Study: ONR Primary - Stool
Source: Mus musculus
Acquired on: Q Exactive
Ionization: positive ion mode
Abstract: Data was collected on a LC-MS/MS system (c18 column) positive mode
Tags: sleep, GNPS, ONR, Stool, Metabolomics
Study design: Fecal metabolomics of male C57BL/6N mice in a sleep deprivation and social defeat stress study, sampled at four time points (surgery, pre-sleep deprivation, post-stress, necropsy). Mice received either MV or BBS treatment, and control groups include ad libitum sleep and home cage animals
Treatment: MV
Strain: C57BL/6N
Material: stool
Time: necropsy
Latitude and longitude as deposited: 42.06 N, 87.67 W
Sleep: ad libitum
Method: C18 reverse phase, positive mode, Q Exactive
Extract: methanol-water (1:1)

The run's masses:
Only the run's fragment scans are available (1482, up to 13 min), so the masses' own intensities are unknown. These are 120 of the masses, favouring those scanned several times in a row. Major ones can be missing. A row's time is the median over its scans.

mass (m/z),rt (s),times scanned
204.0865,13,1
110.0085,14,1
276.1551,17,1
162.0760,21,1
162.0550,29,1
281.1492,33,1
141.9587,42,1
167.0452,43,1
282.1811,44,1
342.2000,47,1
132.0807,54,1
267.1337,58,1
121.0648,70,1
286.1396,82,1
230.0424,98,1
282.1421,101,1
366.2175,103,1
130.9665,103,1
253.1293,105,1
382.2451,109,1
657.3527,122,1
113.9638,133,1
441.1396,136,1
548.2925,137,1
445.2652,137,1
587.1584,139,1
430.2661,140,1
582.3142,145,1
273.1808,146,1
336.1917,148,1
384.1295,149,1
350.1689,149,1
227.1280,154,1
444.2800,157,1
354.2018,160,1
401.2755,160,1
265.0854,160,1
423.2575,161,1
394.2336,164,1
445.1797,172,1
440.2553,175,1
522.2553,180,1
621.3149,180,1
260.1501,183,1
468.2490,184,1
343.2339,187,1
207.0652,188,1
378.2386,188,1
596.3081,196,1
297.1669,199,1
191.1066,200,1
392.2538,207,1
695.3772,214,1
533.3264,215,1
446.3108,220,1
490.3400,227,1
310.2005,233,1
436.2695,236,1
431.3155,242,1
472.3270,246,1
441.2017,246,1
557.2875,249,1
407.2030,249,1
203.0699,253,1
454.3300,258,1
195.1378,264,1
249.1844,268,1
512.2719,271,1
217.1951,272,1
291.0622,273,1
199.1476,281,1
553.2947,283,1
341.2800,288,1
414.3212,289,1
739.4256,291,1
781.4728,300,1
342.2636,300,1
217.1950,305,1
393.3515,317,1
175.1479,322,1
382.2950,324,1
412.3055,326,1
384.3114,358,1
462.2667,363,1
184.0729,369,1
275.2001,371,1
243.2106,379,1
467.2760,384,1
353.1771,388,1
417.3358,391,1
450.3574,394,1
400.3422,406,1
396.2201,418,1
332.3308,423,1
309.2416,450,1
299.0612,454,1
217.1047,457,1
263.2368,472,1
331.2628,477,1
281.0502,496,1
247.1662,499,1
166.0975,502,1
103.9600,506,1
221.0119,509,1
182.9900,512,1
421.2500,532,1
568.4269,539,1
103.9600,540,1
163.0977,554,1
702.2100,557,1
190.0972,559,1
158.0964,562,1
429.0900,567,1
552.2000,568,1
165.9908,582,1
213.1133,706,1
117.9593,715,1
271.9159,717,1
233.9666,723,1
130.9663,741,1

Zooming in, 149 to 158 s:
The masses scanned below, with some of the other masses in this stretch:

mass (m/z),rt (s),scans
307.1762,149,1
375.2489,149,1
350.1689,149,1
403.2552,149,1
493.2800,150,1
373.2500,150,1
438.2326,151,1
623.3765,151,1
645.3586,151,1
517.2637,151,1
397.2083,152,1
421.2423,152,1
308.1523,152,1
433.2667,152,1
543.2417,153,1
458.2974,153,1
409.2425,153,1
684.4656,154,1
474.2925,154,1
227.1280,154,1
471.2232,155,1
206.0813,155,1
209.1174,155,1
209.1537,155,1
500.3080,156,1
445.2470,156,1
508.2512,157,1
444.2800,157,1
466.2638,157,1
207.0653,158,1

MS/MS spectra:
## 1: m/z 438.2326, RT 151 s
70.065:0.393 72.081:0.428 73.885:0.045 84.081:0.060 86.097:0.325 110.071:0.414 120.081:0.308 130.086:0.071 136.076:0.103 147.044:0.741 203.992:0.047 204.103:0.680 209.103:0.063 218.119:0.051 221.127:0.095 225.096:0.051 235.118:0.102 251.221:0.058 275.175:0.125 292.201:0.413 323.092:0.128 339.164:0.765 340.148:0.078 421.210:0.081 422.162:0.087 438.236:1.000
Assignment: Best ion formula, uncertain: C20H32N5O6+. This ion alone may not settle the call. (p = 0.63).
Peaks:
- 438.236 = precursor
- 292.201 = C16H26N3O2+
- 275.175 = C16H23N2O2+
- 221.127 = C10H15N5O+•
- 209.103 = C9H13N4O2+
- 204.103 = C12H14NO2+
- 147.044 = C9H7O2+
- 136.076 = C8H10NO+
- 130.086 = C6H12NO2+
- 120.081 = C8H10N+
- 110.071 = C5H8N3+
- 86.097 = C5H12N+
- 84.081 = C5H10N+
- 72.081 = C4H10N+
- 70.065 = C4H8N+

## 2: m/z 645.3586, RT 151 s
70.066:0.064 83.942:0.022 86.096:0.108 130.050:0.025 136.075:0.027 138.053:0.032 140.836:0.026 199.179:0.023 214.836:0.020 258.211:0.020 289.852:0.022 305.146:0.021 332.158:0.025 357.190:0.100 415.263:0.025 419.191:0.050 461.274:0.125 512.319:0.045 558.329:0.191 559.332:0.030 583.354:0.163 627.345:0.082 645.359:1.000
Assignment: Ion C30H50N6NaO8+, likely [M+Na]+ of C30H50N6O8; structure open. (p = 0.89). Class: Polypeptides. This ion alone may not settle the call.
Peaks:
- 645.359 = precursor
- 558.329 = C29H44N5O6+
- 305.146 = C11H21N4O6+
- 138.053 = C5H9NNaO2+
- 136.075 = C8H10NO+
- 130.050 = C5H8NO3+
- 86.096 = C5H12N+
- 70.066 = C4H8N+

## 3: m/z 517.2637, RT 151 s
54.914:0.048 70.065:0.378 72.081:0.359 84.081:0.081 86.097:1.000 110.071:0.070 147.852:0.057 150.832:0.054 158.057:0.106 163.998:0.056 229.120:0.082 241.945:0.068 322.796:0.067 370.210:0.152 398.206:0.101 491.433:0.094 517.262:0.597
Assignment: Small ions: 110.071 C5H8N3+, 86.097 C5H12N+, 84.081 C5H10N+, 72.081 C4H10N+, 70.065 C4H8N+. Often a marker: 86.097 (leucine or isoleucine immonium), 70.065 (proline immonium); isomers are possible. No formula scored well. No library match.

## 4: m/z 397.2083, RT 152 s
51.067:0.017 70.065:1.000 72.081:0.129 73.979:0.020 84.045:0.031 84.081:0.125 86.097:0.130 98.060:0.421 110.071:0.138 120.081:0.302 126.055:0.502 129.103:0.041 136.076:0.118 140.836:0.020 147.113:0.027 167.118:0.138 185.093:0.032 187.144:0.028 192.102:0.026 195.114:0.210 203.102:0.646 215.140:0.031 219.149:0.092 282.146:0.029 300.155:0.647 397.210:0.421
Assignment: [M+H]+ of C18H28N4O6; probably O=C(O)C(CO)NC(=O)C1CCCN1C(=O)C1CCCN1C(=O)C1CCCN1 or a near isomer. (p = 0.73).
Peaks:
- 397.210 = precursor
- 300.155 = C13H22N3O5+ (loss of C5H7NO)
- 219.149 = C13H19N2O+
- 203.102 = C8H15N2O4+
- 195.114 = C10H15N2O2+
- 167.118 = C9H15N2O+
- 136.076 = C8H10NO+
- 129.103 = C6H13N2O+
- 126.055 = C6H8NO2+
- 120.081 = C8H10N+
- 110.071 = C5H8N3+
- 98.060 = C5H8NO+
- 86.097 = C5H12N+
- 84.081 = C5H10N+
- 72.081 = C4H10N+
- 70.065 = C4H8N+

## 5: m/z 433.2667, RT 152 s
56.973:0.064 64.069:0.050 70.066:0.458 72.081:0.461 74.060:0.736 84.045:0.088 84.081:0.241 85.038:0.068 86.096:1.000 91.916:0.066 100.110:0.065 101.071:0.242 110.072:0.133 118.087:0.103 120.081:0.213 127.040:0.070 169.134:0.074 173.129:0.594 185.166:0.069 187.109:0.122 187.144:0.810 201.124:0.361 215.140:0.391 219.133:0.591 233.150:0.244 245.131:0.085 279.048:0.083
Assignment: Ion C19H37N4O7+, likely [M+H]+ of C19H36N4O7; structure open. (p = 0.93).
Peaks:
- 233.150 = C10H21N2O4+
- 219.133 = C9H19N2O4+
- 201.124 = C9H17N2O3+
- 187.144 = C9H19N2O2+
- 185.166 = C10H21N2O+
- 173.129 = C8H17N2O2+
- 169.134 = C9H17N2O+
- 127.040 = C6H7O3+
- 120.081 = C8H10N+
- 118.087 = C5H12NO2+
- 110.072 = C5H8N3+
- 101.071 = C4H9N2O+
- 86.096 = C5H12N+
- 84.081 = C5H10N+
- 84.045 = C4H6NO+
- 74.060 = C3H8NO+
- 72.081 = C4H10N+
- 70.066 = C4H8N+

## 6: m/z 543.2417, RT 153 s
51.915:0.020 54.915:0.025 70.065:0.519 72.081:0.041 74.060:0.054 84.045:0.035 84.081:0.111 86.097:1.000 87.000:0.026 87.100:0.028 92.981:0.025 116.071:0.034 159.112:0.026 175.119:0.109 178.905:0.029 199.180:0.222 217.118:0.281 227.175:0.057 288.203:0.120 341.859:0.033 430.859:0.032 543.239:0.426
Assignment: Small ions: 86.097 C5H12N+, 84.081 C5H10N+, 74.060 C3H8NO+, 70.065 C4H8N+. Often a marker: 86.097 (leucine or isoleucine immonium), 70.065 (proline immonium); isomers are possible. No formula scored well. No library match.

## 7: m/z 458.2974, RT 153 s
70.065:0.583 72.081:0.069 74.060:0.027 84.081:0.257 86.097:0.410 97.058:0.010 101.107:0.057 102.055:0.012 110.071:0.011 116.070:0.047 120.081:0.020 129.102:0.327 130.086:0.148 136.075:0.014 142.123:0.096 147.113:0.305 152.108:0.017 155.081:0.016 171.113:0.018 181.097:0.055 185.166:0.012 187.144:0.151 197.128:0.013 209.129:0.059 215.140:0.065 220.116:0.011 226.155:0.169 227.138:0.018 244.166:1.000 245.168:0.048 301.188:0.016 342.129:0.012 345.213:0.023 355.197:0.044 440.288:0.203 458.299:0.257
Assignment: Ion C21H40N5O6+, likely [M+H]+ of C21H39N5O6; structure open. (p = 0.99). Class: Polypeptides.
Peaks:
- 458.299 = precursor
- 440.288 = C21H38N5O5+ (loss of H2O)
- 355.197 = C16H27N4O5+
- 244.166 = C11H22N3O3+
- 226.155 = C11H20N3O2+
- 215.140 = C10H19N2O3+
- 209.129 = C11H17N2O2+
- 187.144 = C9H19N2O2+
- 181.097 = C9H13N2O2+
- 147.113 = C6H15N2O2+
- 142.123 = C8H16NO+
- 130.086 = C6H12NO2+
- 129.102 = C6H13N2O+
- 116.070 = C5H10NO2+
- 101.107 = C5H13N2+
- 86.097 = C5H12N+
- 84.081 = C5H10N+
- 72.081 = C4H10N+
- 70.065 = C4H8N+
Possible structures for C21H39N5O6 [M+H]+ (probability):
- CC(C)CC(N)C(=O)NC(C(=O)N1CCCC1C(=O)NC(CCCCN)C(=O)O)C(C)O (in silico) 12%
- none of these 88%

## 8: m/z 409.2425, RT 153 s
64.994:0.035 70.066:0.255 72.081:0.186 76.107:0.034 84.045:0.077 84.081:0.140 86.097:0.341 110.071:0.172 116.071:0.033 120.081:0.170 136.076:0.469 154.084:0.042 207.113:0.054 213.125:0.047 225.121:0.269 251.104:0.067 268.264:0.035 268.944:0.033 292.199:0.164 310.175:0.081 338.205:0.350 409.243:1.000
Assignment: Small ions: 136.076 C8H10NO+, 120.081 C8H10N+, 116.071 C5H10NO2+, 110.071 C5H8N3+, 86.097 C5H12N+, 84.081 C5H10N+, 84.045 C4H6NO+, 72.081 C4H10N+, 70.066 C4H8N+. Often a marker: 136.076 (tyrosine immonium), 120.081 (phenylalanine immonium), 110.071 (histidine immonium); isomers are possible. No formula scored well. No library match.

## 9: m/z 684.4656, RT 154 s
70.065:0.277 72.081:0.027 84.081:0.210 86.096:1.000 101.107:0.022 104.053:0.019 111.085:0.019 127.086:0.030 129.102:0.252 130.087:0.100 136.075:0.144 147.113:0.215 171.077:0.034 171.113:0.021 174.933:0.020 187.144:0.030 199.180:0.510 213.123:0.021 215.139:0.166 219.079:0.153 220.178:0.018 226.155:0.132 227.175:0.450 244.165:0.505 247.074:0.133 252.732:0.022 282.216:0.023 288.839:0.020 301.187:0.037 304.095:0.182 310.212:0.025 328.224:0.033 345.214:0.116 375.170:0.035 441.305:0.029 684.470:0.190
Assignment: Ion C33H62N7O8+, likely [M+H]+ of C33H61N7O8; structure open. (p = 0.96). Class: Polypeptides.
Peaks:
- 684.470 = precursor
- 345.214 = C15H29N4O5+
- 304.095 = C15H10N7O+
- 247.074 = C15H9N3O+•
- 244.165 = C11H22N3O3+
- 227.175 = C12H23N2O2+
- 226.155 = C11H20N3O2+
- 219.079 = C14H9N3+•
- 215.139 = C10H19N2O3+
- 199.180 = C11H23N2O+
- 147.113 = C6H15N2O2+
- 136.075 = C8H10NO+
- 130.087 = C6H12NO2+
- 129.102 = C6H13N2O+
- 86.096 = C5H12N+
- 84.081 = C5H10N+
- 70.065 = C4H8N+

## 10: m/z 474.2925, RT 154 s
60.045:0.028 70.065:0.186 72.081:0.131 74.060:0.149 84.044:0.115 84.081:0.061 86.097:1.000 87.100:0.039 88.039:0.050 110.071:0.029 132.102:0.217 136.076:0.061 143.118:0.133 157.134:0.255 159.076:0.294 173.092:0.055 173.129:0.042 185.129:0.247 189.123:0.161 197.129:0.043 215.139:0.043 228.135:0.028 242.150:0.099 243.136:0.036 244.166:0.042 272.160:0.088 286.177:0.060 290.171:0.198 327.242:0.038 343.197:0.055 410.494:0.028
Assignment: Ion C21H40N5O7+, likely [M+H]+ of C21H39N5O7; structure open. (p = 0.99).
Peaks:
- 343.197 = C15H27N4O5+
- 290.171 = C12H24N3O5+
- 272.160 = C12H22N3O4+
- 244.166 = C11H22N3O3+
- 242.150 = C11H20N3O3+
- 215.139 = C10H19N2O3+
- 197.129 = C10H17N2O2+
- 189.123 = C8H17N2O3+
- 185.129 = C9H17N2O2+
- 173.129 = C8H17N2O2+
- 173.092 = C7H13N2O3+
- 159.076 = C6H11N2O3+
- 157.134 = C8H17N2O+
- 143.118 = C7H15N2O+
- 136.076 = C8H10NO+
- 132.102 = C6H14NO2+
- 88.039 = C3H6NO2+
- 86.097 = C5H12N+
- 84.081 = C5H10N+
- 84.044 = C4H6NO+
- 74.060 = C3H8NO+
- 72.081 = C4H10N+
- 70.065 = C4H8N+

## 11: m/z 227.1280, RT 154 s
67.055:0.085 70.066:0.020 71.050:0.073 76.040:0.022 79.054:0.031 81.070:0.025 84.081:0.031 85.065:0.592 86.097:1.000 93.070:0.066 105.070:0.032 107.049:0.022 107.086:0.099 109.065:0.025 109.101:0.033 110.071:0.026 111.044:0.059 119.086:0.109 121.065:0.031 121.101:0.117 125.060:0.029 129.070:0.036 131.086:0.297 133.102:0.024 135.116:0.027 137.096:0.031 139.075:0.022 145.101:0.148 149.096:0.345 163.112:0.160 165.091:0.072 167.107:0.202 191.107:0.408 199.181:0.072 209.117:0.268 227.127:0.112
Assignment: Losses from the precursor: H2O to 209.117, 2 H2O to 191.107, C2H4O2 to 167.107, CH2O2 + H2O to 163.112. Small ions: 167.107 C10H15O2+, 163.112 C11H15O+, 149.096 C10H13O+, 121.101 C9H13+, 119.086 C9H11+, 111.044 C6H7O2+, 107.086 C8H11+, 93.070 C7H9+, 86.097 C5H12N+, 85.065 C5H9O+, 71.050 C4H7O+, 67.055 C5H7+. Often a marker: 86.097 (leucine or isoleucine immonium); isomers are possible. No formula scored well. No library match.

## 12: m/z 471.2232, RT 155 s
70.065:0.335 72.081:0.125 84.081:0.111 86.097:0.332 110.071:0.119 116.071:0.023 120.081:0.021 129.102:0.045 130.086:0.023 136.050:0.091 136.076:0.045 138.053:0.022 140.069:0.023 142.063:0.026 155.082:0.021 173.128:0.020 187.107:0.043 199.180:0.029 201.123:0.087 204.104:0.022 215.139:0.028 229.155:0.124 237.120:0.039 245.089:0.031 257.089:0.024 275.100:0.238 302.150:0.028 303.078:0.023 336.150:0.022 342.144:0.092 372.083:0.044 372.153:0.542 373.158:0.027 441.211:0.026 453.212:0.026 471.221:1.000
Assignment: Elutes with scan 5, and together they fit one molecule, C19H36N4O7, as [M+H]+ there and [M+K]+ here. Going by this scan only: Small ions: 136.076 C8H10NO+, 129.102 C6H13N2O+, 110.071 C5H8N3+, 86.097 C5H12N+, 84.081 C5H10N+, 72.081 C4H10N+, 70.065 C4H8N+. Often a marker: 110.071 (histidine immonium), 86.097 (leucine or isoleucine immonium), 84.081 (lysine or pipecolate immonium); isomers are possible. No formula scored well. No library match.

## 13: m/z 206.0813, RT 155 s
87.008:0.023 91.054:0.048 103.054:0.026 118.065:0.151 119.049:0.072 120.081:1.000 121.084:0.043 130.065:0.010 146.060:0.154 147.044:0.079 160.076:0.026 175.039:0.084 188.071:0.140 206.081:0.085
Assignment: Composition C11H12NO3+; not identified further. (p = 1.00).
Peaks:
- 206.081 = precursor
- 188.071 = C11H10NO2+ (loss of H2O)
- 175.039 = C10H7O3+ (loss of CH5N)
- 147.044 = C9H7O2+ (loss of C2H5NO)
- 146.060 = C9H8NO+ (loss of C2H4O2)
- 120.081 = C8H10N+ (loss of C3H2O3)
- 119.049 = C8H7O+ (loss of C3H5NO2)
- 118.065 = C8H8N+ (loss of C3H4O3)
- 91.054 = C7H7+
Possible structures for C11H11NO3 [M+H]+ (probability):
- 3-(2,3-dihydroindol-1-yl)-3-oxopropanoic acid, O=C(O)CC(=O)N1CCc2ccccc21 12%
- O=C(O)CC(=O)NC=Cc1ccccc1 (in silico) 3%
- none of these 85%

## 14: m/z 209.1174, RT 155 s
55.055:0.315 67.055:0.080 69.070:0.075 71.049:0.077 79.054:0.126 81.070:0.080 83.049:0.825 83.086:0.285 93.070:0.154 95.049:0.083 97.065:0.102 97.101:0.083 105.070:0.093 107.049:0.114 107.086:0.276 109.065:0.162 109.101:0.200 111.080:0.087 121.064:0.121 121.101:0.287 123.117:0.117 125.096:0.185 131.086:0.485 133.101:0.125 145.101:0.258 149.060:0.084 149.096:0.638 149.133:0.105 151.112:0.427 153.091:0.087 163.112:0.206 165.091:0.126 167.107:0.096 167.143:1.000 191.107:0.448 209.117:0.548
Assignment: Composition C12H17O3+; not identified further. (p = 0.96).
Peaks:
- 209.117 = precursor
- 191.107 = C12H15O2+ (loss of H2O)
- 167.107 = C10H15O2+ (loss of C2H2O)
- 165.091 = C10H13O2+ (loss of C2H4O)
- 163.112 = C11H15O+ (loss of CH2O2)
- 153.091 = C9H13O2+ (loss of C3H4O)
- 151.112 = C10H15O+ (loss of C2H2O2)
- 149.096 = C10H13O+ (loss of C2H4O2)
- 149.060 = C9H9O2+ (loss of C3H8O)
- 145.101 = C11H13+ (loss of CH2O2 + H2O)
- 133.101 = C10H13+ (loss of C2H4O3)
- 131.086 = C10H11+ (loss of C2H6O3)
- 125.096 = C8H13O+ (loss of C4H4O2)
- 123.117 = C9H15+ (loss of C3H2O3)
- 121.101 = C9H13+ (loss of C3H4O3)
- 121.064 = C8H9O+ (loss of C4H8O2)
- 111.080 = C7H11O+ (loss of C5H6O2)
- 109.101 = C8H13+
- 109.065 = C7H9O+
- 107.086 = C8H11+
- 107.049 = C7H7O+
- 105.070 = C8H9+
- 97.101 = C7H13+
- 97.065 = C6H9O+
- 95.049 = C6H7O+
- 93.070 = C7H9+
- 83.086 = C6H11+
- 83.049 = C5H7O+
- 81.070 = C6H9+
- 79.054 = C6H7+
- 71.049 = C4H7O+
- 69.070 = C5H9+
- 67.055 = C5H7+
- 55.055 = C4H7+

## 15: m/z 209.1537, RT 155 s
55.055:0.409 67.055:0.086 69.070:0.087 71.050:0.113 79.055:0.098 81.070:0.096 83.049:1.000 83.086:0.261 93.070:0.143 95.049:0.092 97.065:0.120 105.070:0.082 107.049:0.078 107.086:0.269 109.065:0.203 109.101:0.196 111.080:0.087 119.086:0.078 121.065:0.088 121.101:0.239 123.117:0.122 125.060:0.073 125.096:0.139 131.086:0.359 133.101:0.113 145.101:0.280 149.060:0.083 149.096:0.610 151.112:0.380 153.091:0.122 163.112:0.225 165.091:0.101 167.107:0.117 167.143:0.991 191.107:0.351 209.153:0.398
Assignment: Composition C13H21O2+; not identified further. (p = 1.00).
Peaks:
- 209.153 = precursor
- 167.143 = C11H19O+ (loss of C2H2O)
- 167.107 = C10H15O2+ (loss of C3H6)
- 165.091 = C10H13O2+ (loss of C3H8)
- 163.112 = C11H15O+ (loss of C2H6O)
- 153.091 = C9H13O2+ (loss of C4H8)
- 151.112 = C10H15O+ (loss of C3H6O)
- 149.096 = C10H13O+ (loss of C3H8O)
- 145.101 = C11H13+
- 133.101 = C10H13+ (loss of C3H8O2)
- 131.086 = C10H11+
- 125.096 = C8H13O+ (loss of C5H8O)
- 125.060 = C7H9O2+ (loss of C6H12)
- 123.117 = C9H15+ (loss of C4H6O2)
- 121.101 = C9H13+ (loss of C4H8O2)
- 121.065 = C8H9O+ (loss of C5H12O)
- 119.086 = C9H11+ (loss of C4H10O2)
- 111.080 = C7H11O+ (loss of C6H10O)
- 109.101 = C8H13+
- 109.065 = C7H9O+
- 107.086 = C8H11+
- 107.049 = C7H7O+
- 105.070 = C8H9+
- 97.065 = C6H9O+
- 95.049 = C6H7O+
- 93.070 = C7H9+
- 83.086 = C6H11+
- 83.049 = C5H7O+
- 81.070 = C6H9+
- 79.055 = C6H7+
- 71.050 = C4H7O+
- 69.070 = C5H9+
- 67.055 = C5H7+
- 55.055 = C4H7+

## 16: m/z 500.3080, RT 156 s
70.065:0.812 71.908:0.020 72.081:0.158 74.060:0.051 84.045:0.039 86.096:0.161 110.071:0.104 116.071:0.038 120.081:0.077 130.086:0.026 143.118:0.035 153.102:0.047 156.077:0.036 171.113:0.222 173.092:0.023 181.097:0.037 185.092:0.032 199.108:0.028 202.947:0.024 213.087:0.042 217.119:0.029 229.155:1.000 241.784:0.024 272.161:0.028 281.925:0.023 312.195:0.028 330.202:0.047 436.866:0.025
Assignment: Ion C23H42N5O7+, likely [M+H]+ of C23H41N5O7; structure open. (p = 0.96). Class: Polypeptides.
Peaks:
- 330.202 = C15H28N3O5+
- 229.155 = C11H21N2O3+
- 213.087 = C9H13N2O4+
- 171.113 = C8H15N2O2+
- 153.102 = C8H13N2O+
- 120.081 = C8H10N+
- 110.071 = C5H8N3+
- 86.096 = C5H12N+
- 74.060 = C3H8NO+
- 72.081 = C4H10N+
- 70.065 = C4H8N+

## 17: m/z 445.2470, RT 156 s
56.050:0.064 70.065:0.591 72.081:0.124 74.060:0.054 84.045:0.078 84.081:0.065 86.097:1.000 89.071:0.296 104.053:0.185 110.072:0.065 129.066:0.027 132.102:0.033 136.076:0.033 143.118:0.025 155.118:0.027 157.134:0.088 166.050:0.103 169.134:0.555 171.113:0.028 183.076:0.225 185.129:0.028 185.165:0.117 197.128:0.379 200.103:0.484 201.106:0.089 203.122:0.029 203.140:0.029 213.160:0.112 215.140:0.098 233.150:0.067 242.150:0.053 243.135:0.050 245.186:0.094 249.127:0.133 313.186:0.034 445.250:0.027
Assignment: Best ion formula, uncertain: C20H37N4O5S+. (p = 0.57).
Peaks:
- 445.250 = precursor
- 245.186 = C12H25N2O3+
- 243.135 = C11H19N2O4+
- 242.150 = C11H20N3O3+
- 233.150 = C10H21N2O4+
- 215.140 = C10H19N2O3+
- 213.160 = C11H21N2O2+
- 200.103 = C8H14N3O3+
- 197.128 = C10H17N2O2+
- 185.165 = C10H21N2O+
- 183.076 = C8H11N2O3+
- 169.134 = C9H17N2O+
- 166.050 = C8H8NO3+
- 157.134 = C8H17N2O+
- 110.072 = C5H8N3+
- 104.053 = C4H10NS+
- 89.071 = C3H9N2O+
- 86.097 = C5H12N+
- 84.081 = C5H10N+
- 84.045 = C4H6NO+
- 74.060 = C3H8NO+
- 72.081 = C4H10N+
- 70.065 = C4H8N+
- 56.050 = C3H6N+

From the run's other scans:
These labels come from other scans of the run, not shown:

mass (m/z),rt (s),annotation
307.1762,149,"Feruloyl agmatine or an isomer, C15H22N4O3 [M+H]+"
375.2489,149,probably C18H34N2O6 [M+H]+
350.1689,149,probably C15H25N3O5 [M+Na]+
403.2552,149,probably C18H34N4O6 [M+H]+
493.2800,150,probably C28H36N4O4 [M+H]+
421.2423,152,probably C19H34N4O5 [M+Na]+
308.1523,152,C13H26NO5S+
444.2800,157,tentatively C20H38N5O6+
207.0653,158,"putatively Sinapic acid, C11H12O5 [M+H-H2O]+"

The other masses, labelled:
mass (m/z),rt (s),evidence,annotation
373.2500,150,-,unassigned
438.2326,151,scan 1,tentatively C20H32N5O6+
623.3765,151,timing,probably [M+H]+ of the molecule that gives 645.3586 (C30H50N6O8)
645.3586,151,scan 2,probably C30H50N6O8 [M+Na]+
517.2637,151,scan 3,unassigned
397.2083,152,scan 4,"likely O=C(O)C(CO)NC(=O)C1CCCN1C(=O)C1CCCN1C(=O)C1CCCN1 or an isomer, C18H28N4O6 [M+H]+"
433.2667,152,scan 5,probably C19H36N4O7 [M+H]+
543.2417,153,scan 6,unassigned
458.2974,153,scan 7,probably C21H39N5O6 [M+H]+
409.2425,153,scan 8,unassigned
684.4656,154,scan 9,probably C33H61N7O8 [M+H]+
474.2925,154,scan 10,probably C21H39N5O7 [M+H]+
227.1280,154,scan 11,unassigned
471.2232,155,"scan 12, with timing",probably [M+K]+ of the molecule that gives 433.2667 (C19H36N4O7)
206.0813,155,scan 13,C11H12NO3+
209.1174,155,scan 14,C12H17O3+
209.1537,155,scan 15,C13H21O2+
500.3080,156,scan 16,probably C23H41N5O7 [M+H]+
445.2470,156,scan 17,tentatively C20H37N4O5S+
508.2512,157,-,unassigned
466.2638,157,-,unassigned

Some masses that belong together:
- At 151 s, 2 masses probably come from one molecule, C30H50N6O8: 645.3586 [M+Na]+ and 623.3765 [M+H]+.
- At 152 s, 2 masses probably come from one molecule, C19H36N4O7: 433.2667 [M+H]+ and 471.2232 [M+K]+.